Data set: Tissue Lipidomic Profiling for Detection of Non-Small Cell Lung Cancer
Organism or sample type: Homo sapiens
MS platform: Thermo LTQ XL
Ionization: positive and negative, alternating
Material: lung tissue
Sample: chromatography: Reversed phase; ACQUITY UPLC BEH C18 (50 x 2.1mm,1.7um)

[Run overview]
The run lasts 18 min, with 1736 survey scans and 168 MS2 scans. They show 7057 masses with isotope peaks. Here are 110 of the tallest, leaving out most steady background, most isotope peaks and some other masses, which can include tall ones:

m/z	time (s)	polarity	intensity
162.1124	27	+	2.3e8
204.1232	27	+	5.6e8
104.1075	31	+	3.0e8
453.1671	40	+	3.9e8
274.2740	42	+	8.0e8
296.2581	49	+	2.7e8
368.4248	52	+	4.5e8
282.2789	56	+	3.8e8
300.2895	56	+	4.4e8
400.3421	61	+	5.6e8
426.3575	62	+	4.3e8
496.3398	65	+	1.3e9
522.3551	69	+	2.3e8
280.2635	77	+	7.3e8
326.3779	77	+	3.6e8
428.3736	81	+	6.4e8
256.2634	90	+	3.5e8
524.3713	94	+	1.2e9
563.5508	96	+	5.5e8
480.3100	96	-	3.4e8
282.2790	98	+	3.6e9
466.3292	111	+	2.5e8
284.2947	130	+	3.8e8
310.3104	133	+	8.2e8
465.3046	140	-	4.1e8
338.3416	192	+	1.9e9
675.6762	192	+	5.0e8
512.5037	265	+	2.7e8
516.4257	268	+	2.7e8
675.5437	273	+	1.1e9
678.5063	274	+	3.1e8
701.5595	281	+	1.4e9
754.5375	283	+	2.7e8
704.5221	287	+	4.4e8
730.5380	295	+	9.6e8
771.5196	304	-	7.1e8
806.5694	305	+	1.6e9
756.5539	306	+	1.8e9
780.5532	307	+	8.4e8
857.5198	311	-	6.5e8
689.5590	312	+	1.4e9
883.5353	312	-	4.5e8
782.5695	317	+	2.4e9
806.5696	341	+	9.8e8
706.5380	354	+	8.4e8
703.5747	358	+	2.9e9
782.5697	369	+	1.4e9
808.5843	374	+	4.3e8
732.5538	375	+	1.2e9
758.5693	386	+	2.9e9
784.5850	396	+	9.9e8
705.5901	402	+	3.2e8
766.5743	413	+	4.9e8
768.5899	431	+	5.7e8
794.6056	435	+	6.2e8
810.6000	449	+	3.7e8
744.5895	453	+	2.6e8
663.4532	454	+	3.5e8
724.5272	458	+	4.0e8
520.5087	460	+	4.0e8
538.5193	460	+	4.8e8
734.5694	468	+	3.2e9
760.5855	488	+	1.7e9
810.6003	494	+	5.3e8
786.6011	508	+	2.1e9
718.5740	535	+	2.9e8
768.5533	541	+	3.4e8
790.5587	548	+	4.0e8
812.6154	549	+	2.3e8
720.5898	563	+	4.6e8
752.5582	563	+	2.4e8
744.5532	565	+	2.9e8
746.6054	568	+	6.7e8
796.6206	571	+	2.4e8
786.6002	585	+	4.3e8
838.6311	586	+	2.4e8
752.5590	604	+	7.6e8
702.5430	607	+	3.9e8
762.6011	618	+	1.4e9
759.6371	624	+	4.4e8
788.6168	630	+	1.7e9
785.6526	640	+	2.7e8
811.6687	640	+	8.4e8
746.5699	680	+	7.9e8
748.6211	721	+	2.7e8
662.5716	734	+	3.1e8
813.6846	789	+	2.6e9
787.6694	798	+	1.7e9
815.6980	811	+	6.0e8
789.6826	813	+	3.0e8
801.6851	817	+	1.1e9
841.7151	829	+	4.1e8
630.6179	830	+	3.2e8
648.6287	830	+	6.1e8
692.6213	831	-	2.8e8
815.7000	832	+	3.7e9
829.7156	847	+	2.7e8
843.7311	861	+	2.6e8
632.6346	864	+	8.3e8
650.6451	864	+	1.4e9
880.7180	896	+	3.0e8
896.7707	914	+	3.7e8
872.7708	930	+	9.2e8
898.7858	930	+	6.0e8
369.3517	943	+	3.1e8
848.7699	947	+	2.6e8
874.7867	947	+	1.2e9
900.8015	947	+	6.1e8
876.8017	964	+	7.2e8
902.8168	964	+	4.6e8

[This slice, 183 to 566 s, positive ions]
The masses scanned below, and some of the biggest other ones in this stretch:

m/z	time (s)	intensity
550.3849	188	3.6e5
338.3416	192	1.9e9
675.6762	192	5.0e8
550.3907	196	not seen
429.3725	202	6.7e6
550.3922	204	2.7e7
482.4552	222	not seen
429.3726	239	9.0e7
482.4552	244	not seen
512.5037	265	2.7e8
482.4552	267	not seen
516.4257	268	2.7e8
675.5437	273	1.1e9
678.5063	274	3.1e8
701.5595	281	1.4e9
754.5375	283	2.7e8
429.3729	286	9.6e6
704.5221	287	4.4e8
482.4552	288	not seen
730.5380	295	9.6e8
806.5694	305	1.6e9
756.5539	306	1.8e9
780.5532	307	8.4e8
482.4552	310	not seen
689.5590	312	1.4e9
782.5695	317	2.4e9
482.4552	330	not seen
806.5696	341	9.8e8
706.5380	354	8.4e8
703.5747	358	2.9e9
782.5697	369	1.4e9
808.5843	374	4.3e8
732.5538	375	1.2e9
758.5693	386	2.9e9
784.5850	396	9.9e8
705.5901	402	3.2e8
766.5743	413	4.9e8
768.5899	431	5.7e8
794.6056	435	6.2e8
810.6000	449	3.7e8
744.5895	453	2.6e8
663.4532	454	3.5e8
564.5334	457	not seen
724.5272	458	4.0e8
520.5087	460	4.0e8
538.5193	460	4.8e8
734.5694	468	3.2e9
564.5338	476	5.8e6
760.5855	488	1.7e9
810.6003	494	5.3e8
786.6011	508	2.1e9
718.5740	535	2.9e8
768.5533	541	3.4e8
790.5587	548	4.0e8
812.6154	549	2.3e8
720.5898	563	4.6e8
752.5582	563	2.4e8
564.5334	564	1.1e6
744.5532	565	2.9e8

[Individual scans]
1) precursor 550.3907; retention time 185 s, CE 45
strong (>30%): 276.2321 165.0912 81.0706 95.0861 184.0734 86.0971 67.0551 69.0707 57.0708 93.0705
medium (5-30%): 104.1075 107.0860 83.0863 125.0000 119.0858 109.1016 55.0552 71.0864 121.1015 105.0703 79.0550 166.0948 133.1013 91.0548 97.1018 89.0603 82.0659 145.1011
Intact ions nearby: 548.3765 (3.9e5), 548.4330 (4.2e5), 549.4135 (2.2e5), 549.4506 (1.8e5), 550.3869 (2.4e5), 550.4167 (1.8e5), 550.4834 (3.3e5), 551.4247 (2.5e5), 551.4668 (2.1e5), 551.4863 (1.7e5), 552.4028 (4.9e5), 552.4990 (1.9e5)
By mass alone: 165.0912 C10H13O2+, 145.1011 C11H13+, 133.1013 C10H13+, 121.1015 C9H13+, 119.0858 C9H11+, 109.1016 C8H13+, 107.0860 C8H11+, 105.0703 C8H9+, 104.1075 C5H14NO+, 97.1018 C7H13+, 95.0861 C7H11+, 93.0705 C7H9+, 91.0548 C7H7+, 89.0603 C4H9O2+. Commonly read as 104.1075 (choline), 91.0548 (benzyl or tropylium), 89.0603 (polyethylene glycol unit), though other structures fit. The spectrum may be mixed.

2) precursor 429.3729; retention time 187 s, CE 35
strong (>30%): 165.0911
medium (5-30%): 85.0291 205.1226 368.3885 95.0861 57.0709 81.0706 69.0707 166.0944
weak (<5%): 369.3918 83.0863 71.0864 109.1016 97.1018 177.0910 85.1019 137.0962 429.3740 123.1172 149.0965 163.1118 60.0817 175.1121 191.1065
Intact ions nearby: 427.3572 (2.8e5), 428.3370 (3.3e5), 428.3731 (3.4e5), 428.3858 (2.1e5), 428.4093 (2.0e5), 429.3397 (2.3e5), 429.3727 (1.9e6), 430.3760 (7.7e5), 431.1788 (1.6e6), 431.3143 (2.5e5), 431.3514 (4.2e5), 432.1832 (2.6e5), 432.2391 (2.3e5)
Ion formula probably C29H49O2+.
Assigned peaks:
69.0707 C5H9+
71.0864 C5H11+
81.0706 C6H9+
83.0863 C6H11+
85.0291 C4H5O2+
95.0861 C7H11+
109.1016 C8H13+
165.0911 C10H13O2+
205.1226 C13H17O2+
429.3740 precursor

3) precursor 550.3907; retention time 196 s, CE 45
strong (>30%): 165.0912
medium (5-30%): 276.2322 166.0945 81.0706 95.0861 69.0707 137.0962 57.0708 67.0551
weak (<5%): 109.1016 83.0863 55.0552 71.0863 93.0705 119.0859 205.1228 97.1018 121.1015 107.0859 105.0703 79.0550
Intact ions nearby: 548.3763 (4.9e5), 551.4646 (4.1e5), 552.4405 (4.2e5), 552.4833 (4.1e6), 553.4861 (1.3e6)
By mass alone: 165.0912 C10H13O2+, 137.0962 C9H13O+, 95.0861 C7H11+. Candidate ion formulas, none certain: C35H52NO4+, score 0.11; C32H56NO4S+, score 0.09.

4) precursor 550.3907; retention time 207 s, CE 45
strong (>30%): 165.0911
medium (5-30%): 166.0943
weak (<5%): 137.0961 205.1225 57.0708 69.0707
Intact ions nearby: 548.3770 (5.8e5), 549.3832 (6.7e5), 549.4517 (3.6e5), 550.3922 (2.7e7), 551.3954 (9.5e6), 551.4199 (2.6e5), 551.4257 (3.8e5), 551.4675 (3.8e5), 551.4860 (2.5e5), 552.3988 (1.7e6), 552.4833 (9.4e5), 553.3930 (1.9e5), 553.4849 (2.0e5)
Candidate ion formulas, none certain: C35H52NO4+, score 0.14.

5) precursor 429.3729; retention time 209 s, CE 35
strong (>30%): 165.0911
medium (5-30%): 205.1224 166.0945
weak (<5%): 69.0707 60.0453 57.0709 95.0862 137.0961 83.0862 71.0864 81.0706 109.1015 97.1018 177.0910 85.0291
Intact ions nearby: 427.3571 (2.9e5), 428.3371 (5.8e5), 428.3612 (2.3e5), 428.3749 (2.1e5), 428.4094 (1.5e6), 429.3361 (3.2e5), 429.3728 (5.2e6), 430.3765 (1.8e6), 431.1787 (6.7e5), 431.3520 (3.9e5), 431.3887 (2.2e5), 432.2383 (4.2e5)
Likely formula C29H48O2 ([M+H]+, ion C29H49O2+).
Possible structures for C29H48O2 [M+H]+ (probability):
Cc1c(C)c2c(c(C)c1O)CCC(C)(C=CCC(C)CCCC(C)CCCC(C)C)O2 19%
Cc1c(C)c2c(c(C)c1O)CCC(C)(CCCC(C)CCCC(C)CCC1CC1C)O2 5%
C=C(C)C(CCC(C)CCCC(C)C)CCC1(C)CCc2c(C)c(O)c(C)c(C)c2O1 4%
CCCCCCCCCCCCCC=CCC1(C)CCc2c(C)c(O)c(C)c(C)c2O1 3%
something else 69%
Assigned peaks:
69.0707 C5H9+
165.0911 C10H13O2+
205.1224 C13H17O2+

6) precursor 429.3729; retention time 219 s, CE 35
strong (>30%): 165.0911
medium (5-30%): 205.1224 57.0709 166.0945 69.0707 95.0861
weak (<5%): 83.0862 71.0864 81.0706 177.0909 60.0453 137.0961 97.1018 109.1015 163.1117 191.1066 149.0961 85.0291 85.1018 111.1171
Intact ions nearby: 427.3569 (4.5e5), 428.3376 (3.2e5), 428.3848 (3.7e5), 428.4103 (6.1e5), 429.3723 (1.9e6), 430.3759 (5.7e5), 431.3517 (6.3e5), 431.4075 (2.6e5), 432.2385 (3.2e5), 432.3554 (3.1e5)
Composition C29H49O2+; not identified further.
Possible structures for C29H48O2 [M+H]+ (probability):
Cc1c(C)c2c(c(C)c1O)CCC(C)(C=CCC(C)CCCC(C)CCCC(C)C)O2 26%
something else 74%
Assigned peaks:
69.0707 C5H9+
71.0864 C5H11+
81.0706 C6H9+
83.0862 C6H11+
95.0861 C7H11+
165.0911 C10H13O2+
177.0909 C11H13O2+
205.1224 C13H17O2+

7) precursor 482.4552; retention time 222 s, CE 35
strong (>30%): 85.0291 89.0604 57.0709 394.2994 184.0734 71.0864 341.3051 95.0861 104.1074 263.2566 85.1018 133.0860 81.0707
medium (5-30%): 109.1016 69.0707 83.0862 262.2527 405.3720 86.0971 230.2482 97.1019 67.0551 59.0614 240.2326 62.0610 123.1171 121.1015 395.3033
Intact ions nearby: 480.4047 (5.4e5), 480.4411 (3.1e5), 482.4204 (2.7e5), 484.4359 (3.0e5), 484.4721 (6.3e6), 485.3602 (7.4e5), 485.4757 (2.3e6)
By mass alone: 133.0860 C6H13O3+, 123.1171 C9H15+, 121.1015 C9H13+, 109.1016 C8H13+, 104.1074 C5H14NO+, 95.0861 C7H11+. Commonly read as 133.0860 (polyethylene glycol unit), 104.1074 (choline), though other structures fit.

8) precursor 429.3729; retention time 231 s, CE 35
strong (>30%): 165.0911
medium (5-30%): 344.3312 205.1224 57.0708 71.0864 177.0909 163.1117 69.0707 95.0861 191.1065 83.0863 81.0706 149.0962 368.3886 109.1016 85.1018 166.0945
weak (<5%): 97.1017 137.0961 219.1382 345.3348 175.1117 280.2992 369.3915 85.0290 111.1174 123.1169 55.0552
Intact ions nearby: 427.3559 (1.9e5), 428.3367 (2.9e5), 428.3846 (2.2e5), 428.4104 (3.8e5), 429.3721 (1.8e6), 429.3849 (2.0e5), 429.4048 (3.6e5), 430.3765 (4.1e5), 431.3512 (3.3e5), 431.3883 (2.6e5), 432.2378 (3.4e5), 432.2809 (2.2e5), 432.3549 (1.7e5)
Composition C29H49O2+; not identified further.
Possible structures (probability):
Cc1c(C)c2c(c(C)c1O)C=CC(C)(CCCC(C)CCCC(C)CCCC(C)C)O2 as [M+H]+ 12%
Tocopherylquinone, CC1=C(C)C(=O)C(CCC(C)(O)CCCC(C)CCCC(C)CCCC(C)C)=C(C)C1=O as [M+H-H2O]+ 9%
Cc1c(C)c2c(c(C)c1O)CCC(C)(CCCC(C)CCCC(C)CCCC(C)(C)O)O2 as [M+H-H2O]+ 4%
13-hydroxy-alpha-tocopherol, Cc1c(C)c2c(c(C)c1O)CCC(C)(CCCC(C)CCCC(C)CCCC(C)CO)O2 as [M+H-H2O]+ 3%
something else 72%
Assigned peaks:
69.0707 C5H9+
71.0864 C5H11+
81.0706 C6H9+
83.0863 C6H11+
85.1018 C6H13+
95.0861 C7H11+
97.1017 C7H13+
109.1016 C8H13+
149.0962 C10H13O+
163.1117 C11H15O+
165.0911 C10H13O2+
177.0909 C11H13O2+
191.1065 C12H15O2+
205.1224 C13H17O2+

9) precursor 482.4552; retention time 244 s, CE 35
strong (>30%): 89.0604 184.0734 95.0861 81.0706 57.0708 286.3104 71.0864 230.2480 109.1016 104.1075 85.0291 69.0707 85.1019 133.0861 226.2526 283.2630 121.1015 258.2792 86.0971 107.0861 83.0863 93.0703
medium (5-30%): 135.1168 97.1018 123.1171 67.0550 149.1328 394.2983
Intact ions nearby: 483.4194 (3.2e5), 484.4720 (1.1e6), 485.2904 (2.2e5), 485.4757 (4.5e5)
By mass alone: 149.1328 C11H17+, 135.1168 C10H15+, 133.0861 C6H13O3+, 123.1171 C9H15+, 121.1015 C9H13+, 109.1016 C8H13+, 107.0861 C8H11+, 104.1075 C5H14NO+, 95.0861 C7H11+, 93.0703 C7H9+. Commonly read as 133.0861 (polyethylene glycol unit), 104.1075 (choline), though other structures fit.

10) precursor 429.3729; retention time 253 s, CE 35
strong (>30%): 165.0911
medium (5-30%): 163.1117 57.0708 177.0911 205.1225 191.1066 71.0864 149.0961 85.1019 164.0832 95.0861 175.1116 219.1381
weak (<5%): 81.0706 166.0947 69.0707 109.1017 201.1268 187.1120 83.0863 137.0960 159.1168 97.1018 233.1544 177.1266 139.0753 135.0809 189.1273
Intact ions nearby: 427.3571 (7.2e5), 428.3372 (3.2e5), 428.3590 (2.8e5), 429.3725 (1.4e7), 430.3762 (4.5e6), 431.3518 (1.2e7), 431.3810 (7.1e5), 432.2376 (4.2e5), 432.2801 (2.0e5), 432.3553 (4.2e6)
Composition C29H49O2+; not identified further.
Possible structures (probability):
Cc1c(C)c2c(c(C)c1O)C=CC(C)(CCCC(C)CCCC(C)CCCC(C)C)O2 as [M+H]+ 12%
Tocopherylquinone, CC1=C(C)C(=O)C(CCC(C)(O)CCCC(C)CCCC(C)CCCC(C)C)=C(C)C1=O as [M+H-H2O]+ 9%
Cc1c(C)c2c(c(C)c1O)CCC(C)(CCCC(C)CCCC(C)CCCC(C)(C)O)O2 as [M+H-H2O]+ 4%
13-hydroxy-alpha-tocopherol, Cc1c(C)c2c(c(C)c1O)CCC(C)(CCCC(C)CCCC(C)CCCC(C)CO)O2 as [M+H-H2O]+ 3%
something else 72%
Assigned peaks:
71.0864 C5H11+
81.0706 C6H9+
85.1019 C6H13+
95.0861 C7H11+
149.0961 C10H13O+
163.1117 C11H15O+
165.0911 C10H13O2+
175.1116 C12H15O+
177.0911 C11H13O2+
191.1066 C12H15O2+
205.1225 C13H17O2+
219.1381 C14H19O2+

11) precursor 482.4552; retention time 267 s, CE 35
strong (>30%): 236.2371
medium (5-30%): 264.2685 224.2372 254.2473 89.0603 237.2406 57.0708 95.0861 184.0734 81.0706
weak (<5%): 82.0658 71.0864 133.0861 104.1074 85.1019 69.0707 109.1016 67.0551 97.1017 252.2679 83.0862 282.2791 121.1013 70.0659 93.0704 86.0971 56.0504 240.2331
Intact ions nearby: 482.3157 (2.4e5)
Likely formula C30H59NO3 ([M+H]+, ion C30H60NO3+).
Assigned peaks:
57.0708 C4H9+
71.0864 C5H11+
81.0706 C6H9+
82.0658 C5H8N+
95.0861 C7H11+
104.1074 C5H14NO+
224.2372 C15H30N+
236.2371 C16H30N+
254.2473 C16H32NO+
264.2685 C18H34N+

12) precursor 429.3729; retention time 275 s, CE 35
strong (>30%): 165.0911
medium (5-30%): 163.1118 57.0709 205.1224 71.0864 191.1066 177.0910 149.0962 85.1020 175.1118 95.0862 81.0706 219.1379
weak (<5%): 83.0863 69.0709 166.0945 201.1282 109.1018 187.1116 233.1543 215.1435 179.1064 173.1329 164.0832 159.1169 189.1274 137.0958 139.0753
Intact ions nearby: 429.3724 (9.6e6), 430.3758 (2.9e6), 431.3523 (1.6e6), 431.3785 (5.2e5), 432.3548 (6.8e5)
Composition C29H49O2+; not identified further. Class: Prenol lipids.
Possible structures (probability):
Cc1c(C)c2c(c(C)c1O)C=CC(C)(CCCC(C)CCCC(C)CCCC(C)C)O2 as [M+H]+ 12%
Tocopherylquinone, CC1=C(C)C(=O)C(CCC(C)(O)CCCC(C)CCCC(C)CCCC(C)C)=C(C)C1=O as [M+H-H2O]+ 9%
Cc1c(C)c2c(c(C)c1O)CCC(C)(CCCC(C)CCCC(C)CCCC(C)(C)O)O2 as [M+H-H2O]+ 4%
13-hydroxy-alpha-tocopherol, Cc1c(C)c2c(c(C)c1O)CCC(C)(CCCC(C)CCCC(C)CCCC(C)CO)O2 as [M+H-H2O]+ 3%
something else 72%
Assigned peaks:
71.0864 C5H11+
81.0706 C6H9+
83.0863 C6H11+
85.1020 C6H13+
95.0862 C7H11+
149.0962 C10H13O+
163.1118 C11H15O+
165.0911 C10H13O2+
175.1118 C12H15O+
177.0910 C11H13O2+
191.1066 C12H15O2+
205.1224 C13H17O2+
219.1379 C14H19O2+

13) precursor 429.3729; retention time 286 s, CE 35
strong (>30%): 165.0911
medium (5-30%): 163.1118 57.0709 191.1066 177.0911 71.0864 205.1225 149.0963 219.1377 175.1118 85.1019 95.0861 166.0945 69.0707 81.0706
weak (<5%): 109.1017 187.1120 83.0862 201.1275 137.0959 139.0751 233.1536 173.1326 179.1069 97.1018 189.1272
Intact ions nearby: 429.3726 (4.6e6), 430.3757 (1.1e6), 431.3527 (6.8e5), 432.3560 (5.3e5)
Composition C29H49O2+; not identified further.
Possible structures (probability):
Cc1c(C)c2c(c(C)c1O)C=CC(C)(CCCC(C)CCCC(C)CCCC(C)C)O2 as [M+H]+ 12%
Tocopherylquinone, CC1=C(C)C(=O)C(CCC(C)(O)CCCC(C)CCCC(C)CCCC(C)C)=C(C)C1=O as [M+H-H2O]+ 9%
Cc1c(C)c2c(c(C)c1O)CCC(C)(CCCC(C)CCCC(C)CCCC(C)(C)O)O2 as [M+H-H2O]+ 4%
13-hydroxy-alpha-tocopherol, Cc1c(C)c2c(c(C)c1O)CCC(C)(CCCC(C)CCCC(C)CCCC(C)CO)O2 as [M+H-H2O]+ 3%
something else 72%
Assigned peaks:
69.0707 C5H9+
71.0864 C5H11+
81.0706 C6H9+
85.1019 C6H13+
95.0861 C7H11+
109.1017 C8H13+
149.0963 C10H13O+
163.1118 C11H15O+
165.0911 C10H13O2+
175.1118 C12H15O+
177.0911 C11H13O2+
191.1066 C12H15O2+
205.1225 C13H17O2+
219.1377 C14H19O2+

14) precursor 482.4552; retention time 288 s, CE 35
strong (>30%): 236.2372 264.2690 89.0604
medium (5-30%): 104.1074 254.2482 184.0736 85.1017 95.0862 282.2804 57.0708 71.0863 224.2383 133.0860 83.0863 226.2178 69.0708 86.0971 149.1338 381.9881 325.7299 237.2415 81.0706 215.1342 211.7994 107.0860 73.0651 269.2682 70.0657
ceramide; Cer 30:1;O2; C30H59NO3; [M+H]+. Only the total of carbons and double bonds is known.
Assigned peaks:
57.0708 C4H9+
69.0708 C5H9+
70.0657 C4H8N+
71.0863 C5H11+
73.0651 C4H9O+
81.0706 C6H9+
83.0863 C6H11+
85.1017 C6H13+
95.0862 C7H11+
107.0860 C8H11+
236.2372 C16H30N+
254.2482 C16H32NO+
264.2690 C18H34N+

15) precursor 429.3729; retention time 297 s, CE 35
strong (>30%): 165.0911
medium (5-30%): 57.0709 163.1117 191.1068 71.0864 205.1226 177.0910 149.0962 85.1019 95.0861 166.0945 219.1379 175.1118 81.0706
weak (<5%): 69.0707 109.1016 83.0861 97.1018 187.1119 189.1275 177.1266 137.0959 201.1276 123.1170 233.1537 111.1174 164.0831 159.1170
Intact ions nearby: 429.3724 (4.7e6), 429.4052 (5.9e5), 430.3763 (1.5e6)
Composition C29H49O2+; not identified further. Class: Prenol lipids.
Possible structures (probability):
Cc1c(C)c2c(c(C)c1O)C=CC(C)(CCCC(C)CCCC(C)CCCC(C)C)O2 as [M+H]+ 12%
Tocopherylquinone, CC1=C(C)C(=O)C(CCC(C)(O)CCCC(C)CCCC(C)CCCC(C)C)=C(C)C1=O as [M+H-H2O]+ 9%
Cc1c(C)c2c(c(C)c1O)CCC(C)(CCCC(C)CCCC(C)CCCC(C)(C)O)O2 as [M+H-H2O]+ 4%
13-hydroxy-alpha-tocopherol, Cc1c(C)c2c(c(C)c1O)CCC(C)(CCCC(C)CCCC(C)CCCC(C)CO)O2 as [M+H-H2O]+ 3%
something else 72%
Assigned peaks:
69.0707 C5H9+
71.0864 C5H11+
81.0706 C6H9+
83.0861 C6H11+
85.1019 C6H13+
95.0861 C7H11+
109.1016 C8H13+
149.0962 C10H13O+
163.1117 C11H15O+
165.0911 C10H13O2+
175.1118 C12H15O+
177.0910 C11H13O2+
191.1068 C12H15O2+
205.1226 C13H17O2+
219.1379 C14H19O2+

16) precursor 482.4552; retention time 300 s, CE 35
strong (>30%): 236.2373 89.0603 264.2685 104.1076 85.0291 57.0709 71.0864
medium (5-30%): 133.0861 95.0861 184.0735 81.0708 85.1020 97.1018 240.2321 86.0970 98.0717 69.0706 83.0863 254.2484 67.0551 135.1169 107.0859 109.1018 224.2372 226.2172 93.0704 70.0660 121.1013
Lipid: Cer 30:1;O2 (C30H59NO3, [M+H]+). Sum composition; the individual chains are not resolved.
Assigned peaks:
67.0551 C5H7+
69.0706 C5H9+
70.0660 C4H8N+
71.0864 C5H11+
81.0708 C6H9+
83.0863 C6H11+
85.0291 C4H5O2+
85.1020 C6H13+
93.0704 C7H9+
95.0861 C7H11+
97.1018 C7H13+
107.0859 C8H11+
109.1018 C8H13+
121.1013 C9H13+
135.1169 C10H15+
224.2372 C15H30N+
226.2172 C14H28NO+
236.2373 C16H30N+
240.2321 C15H30NO+
254.2484 C16H32NO+
264.2685 C18H34N+

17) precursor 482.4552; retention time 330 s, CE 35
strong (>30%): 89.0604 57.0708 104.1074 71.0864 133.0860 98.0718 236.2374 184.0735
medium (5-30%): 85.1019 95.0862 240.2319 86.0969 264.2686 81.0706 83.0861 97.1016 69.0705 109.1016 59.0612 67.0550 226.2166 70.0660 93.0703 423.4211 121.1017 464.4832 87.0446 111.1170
By mass alone: 133.0860 C6H13O3+, 121.1017 C9H13+, 111.1170 C8H15+, 109.1016 C8H13+, 104.1074 C5H14NO+, 97.1016 C7H13+, 95.0862 C7H11+, 93.0703 C7H9+, 89.0604 C4H9O2+, 87.0446 C4H7O2+, 86.0969 C5H12N+, 83.0861 C6H11+, 69.0705 C5H9+. Commonly read as 133.0860 (polyethylene glycol unit), 104.1074 (choline), 89.0604 (polyethylene glycol unit), though other structures fit.

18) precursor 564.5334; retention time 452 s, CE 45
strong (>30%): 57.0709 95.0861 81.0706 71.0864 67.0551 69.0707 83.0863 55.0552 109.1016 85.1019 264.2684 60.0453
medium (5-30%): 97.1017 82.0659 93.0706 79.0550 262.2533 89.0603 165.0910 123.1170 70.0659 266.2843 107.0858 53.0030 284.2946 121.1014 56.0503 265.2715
[M+H]+ of Cer 36:2;O2, C36H69NO3 (rule-based lipid annotation).
Assigned peaks:
53.0030 C3HO+
56.0503 C3H6N+
67.0551 C5H7+
69.0707 C5H9+
70.0659 C4H8N+
71.0864 C5H11+
79.0550 C6H7+
81.0706 C6H9+
82.0659 C5H8N+
83.0863 C6H11+
85.1019 C6H13+
93.0706 C7H9+
95.0861 C7H11+
97.1017 C7H13+
107.0858 C8H11+
109.1016 C8H13+
121.1014 C9H13+
123.1170 C9H15+
165.0910 C10H13O2+
262.2533 C18H32N+
264.2684 C18H34N+
266.2843 C18H36N+
284.2946 C18H38NO+

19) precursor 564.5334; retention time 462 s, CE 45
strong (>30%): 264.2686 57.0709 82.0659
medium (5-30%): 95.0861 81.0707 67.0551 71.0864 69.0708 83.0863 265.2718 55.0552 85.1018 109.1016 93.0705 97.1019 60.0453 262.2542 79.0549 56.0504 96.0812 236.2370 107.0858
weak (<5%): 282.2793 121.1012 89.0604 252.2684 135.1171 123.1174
Level 3: Cer 18:1;O2/18:1 | C36H69NO3 | [M+H]+. Double-bond positions are not determined.
Assigned peaks:
56.0504 C3H6N+
67.0551 C5H7+
69.0708 C5H9+
71.0864 C5H11+
79.0549 C6H7+
81.0707 C6H9+
82.0659 C5H8N+
83.0863 C6H11+
85.1018 C6H13+
93.0705 C7H9+
95.0861 C7H11+
96.0812 C6H10N+
97.1019 C7H13+
107.0858 C8H11+
109.1016 C8H13+
121.1012 C9H13+
236.2370 C16H30N+
264.2686 C18H34N+
282.2793 C18H36NO+

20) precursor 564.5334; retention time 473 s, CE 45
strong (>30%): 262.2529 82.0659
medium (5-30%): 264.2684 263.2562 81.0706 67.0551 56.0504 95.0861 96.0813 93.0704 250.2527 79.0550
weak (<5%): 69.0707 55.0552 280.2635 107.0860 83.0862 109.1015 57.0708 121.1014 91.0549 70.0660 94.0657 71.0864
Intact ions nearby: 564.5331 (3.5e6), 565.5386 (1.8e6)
Tentatively the lipid Cer 36:2;O2 (C36H69NO3, [M+H]+).
Assigned peaks:
67.0551 C5H7+
69.0707 C5H9+
79.0550 C6H7+
81.0706 C6H9+
82.0659 C5H8N+
93.0704 C7H9+
95.0861 C7H11+
96.0813 C6H10N+
250.2527 C17H32N+
262.2529 C18H32N+
264.2684 C18H34N+
280.2635 C18H34NO+

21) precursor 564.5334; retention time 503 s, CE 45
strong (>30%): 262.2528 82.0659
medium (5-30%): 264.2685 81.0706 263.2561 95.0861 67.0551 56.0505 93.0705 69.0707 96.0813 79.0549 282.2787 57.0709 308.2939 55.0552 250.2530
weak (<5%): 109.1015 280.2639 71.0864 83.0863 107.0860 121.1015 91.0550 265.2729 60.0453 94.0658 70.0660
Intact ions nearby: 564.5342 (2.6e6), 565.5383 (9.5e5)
Tentatively the lipid Cer 36:2;O2 (C36H69NO3, [M+H]+).
Assigned peaks:
67.0551 C5H7+
69.0707 C5H9+
71.0864 C5H11+
79.0549 C6H7+
81.0706 C6H9+
82.0659 C5H8N+
93.0705 C7H9+
95.0861 C7H11+
96.0813 C6H10N+
109.1015 C8H13+
250.2530 C17H32N+
262.2528 C18H32N+
264.2685 C18H34N+
280.2639 C18H34NO+
282.2787 C18H36NO+
308.2939 C20H38NO+

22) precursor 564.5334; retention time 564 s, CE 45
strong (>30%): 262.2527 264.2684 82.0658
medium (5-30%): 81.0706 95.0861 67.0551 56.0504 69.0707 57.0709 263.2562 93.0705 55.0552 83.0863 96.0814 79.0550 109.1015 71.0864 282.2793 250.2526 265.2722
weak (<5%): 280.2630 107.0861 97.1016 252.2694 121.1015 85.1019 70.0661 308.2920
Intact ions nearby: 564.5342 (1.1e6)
Cer 36:2;O2, C36H69NO3, [M+H]+; ceramide by its class-specific fragments.
Assigned peaks:
67.0551 C5H7+
69.0707 C5H9+
71.0864 C5H11+
79.0550 C6H7+
81.0706 C6H9+
82.0658 C5H8N+
83.0863 C6H11+
93.0705 C7H9+
95.0861 C7H11+
96.0814 C6H10N+
97.1016 C7H13+
107.0861 C8H11+
109.1015 C8H13+
250.2526 C17H32N+
252.2694 C17H34N+
262.2527 C18H32N+
264.2684 C18H34N+
280.2630 C18H34NO+
282.2793 C18H36NO+

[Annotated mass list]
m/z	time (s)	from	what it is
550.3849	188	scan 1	no label
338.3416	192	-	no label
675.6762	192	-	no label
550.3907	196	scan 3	no label
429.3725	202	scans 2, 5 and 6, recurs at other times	probably C29H48O2 [M+H]+ (perhaps background, or a peak's tail)
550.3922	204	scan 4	no label
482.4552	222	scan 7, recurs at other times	no label (perhaps background, or a peak's tail)
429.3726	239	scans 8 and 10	C29H49O2+
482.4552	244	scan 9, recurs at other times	no label (perhaps background, or a peak's tail)
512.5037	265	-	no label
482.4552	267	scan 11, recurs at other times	probably C30H59NO3 [M+H]+ (not in the survey scan, so doubtful) (perhaps background, or a peak's tail)
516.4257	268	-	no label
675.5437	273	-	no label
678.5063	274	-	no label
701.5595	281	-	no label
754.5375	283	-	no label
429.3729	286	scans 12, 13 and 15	C29H49O2+
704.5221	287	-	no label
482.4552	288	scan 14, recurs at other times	Cer 30:1;O2, C30H59NO3 [M+H]+ (not in the survey scan, so doubtful) (perhaps background, or a peak's tail)
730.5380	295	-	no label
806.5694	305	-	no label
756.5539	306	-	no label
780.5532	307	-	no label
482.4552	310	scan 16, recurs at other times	Cer 30:1;O2, C30H59NO3 [M+H]+ (not in the survey scan, so doubtful) (perhaps background, or a peak's tail)
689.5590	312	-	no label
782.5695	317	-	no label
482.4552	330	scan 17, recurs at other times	no label (perhaps background, or a peak's tail)
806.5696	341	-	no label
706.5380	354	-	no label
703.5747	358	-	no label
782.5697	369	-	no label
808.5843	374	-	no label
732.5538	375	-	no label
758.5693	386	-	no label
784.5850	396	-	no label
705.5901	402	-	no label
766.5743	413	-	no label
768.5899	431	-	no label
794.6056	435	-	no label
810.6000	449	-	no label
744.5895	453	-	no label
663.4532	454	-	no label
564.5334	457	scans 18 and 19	Cer 36:2;O2, C36H69NO3 [M+H]+ (not in the survey scan, so doubtful)
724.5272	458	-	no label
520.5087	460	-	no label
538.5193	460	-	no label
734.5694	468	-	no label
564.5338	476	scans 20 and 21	tentatively Cer 36:2;O2, C36H69NO3 [M+H]+
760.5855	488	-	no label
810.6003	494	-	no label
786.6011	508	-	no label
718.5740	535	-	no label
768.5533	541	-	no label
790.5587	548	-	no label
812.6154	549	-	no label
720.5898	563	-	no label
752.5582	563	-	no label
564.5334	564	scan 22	Cer 36:2;O2, C36H69NO3 [M+H]+
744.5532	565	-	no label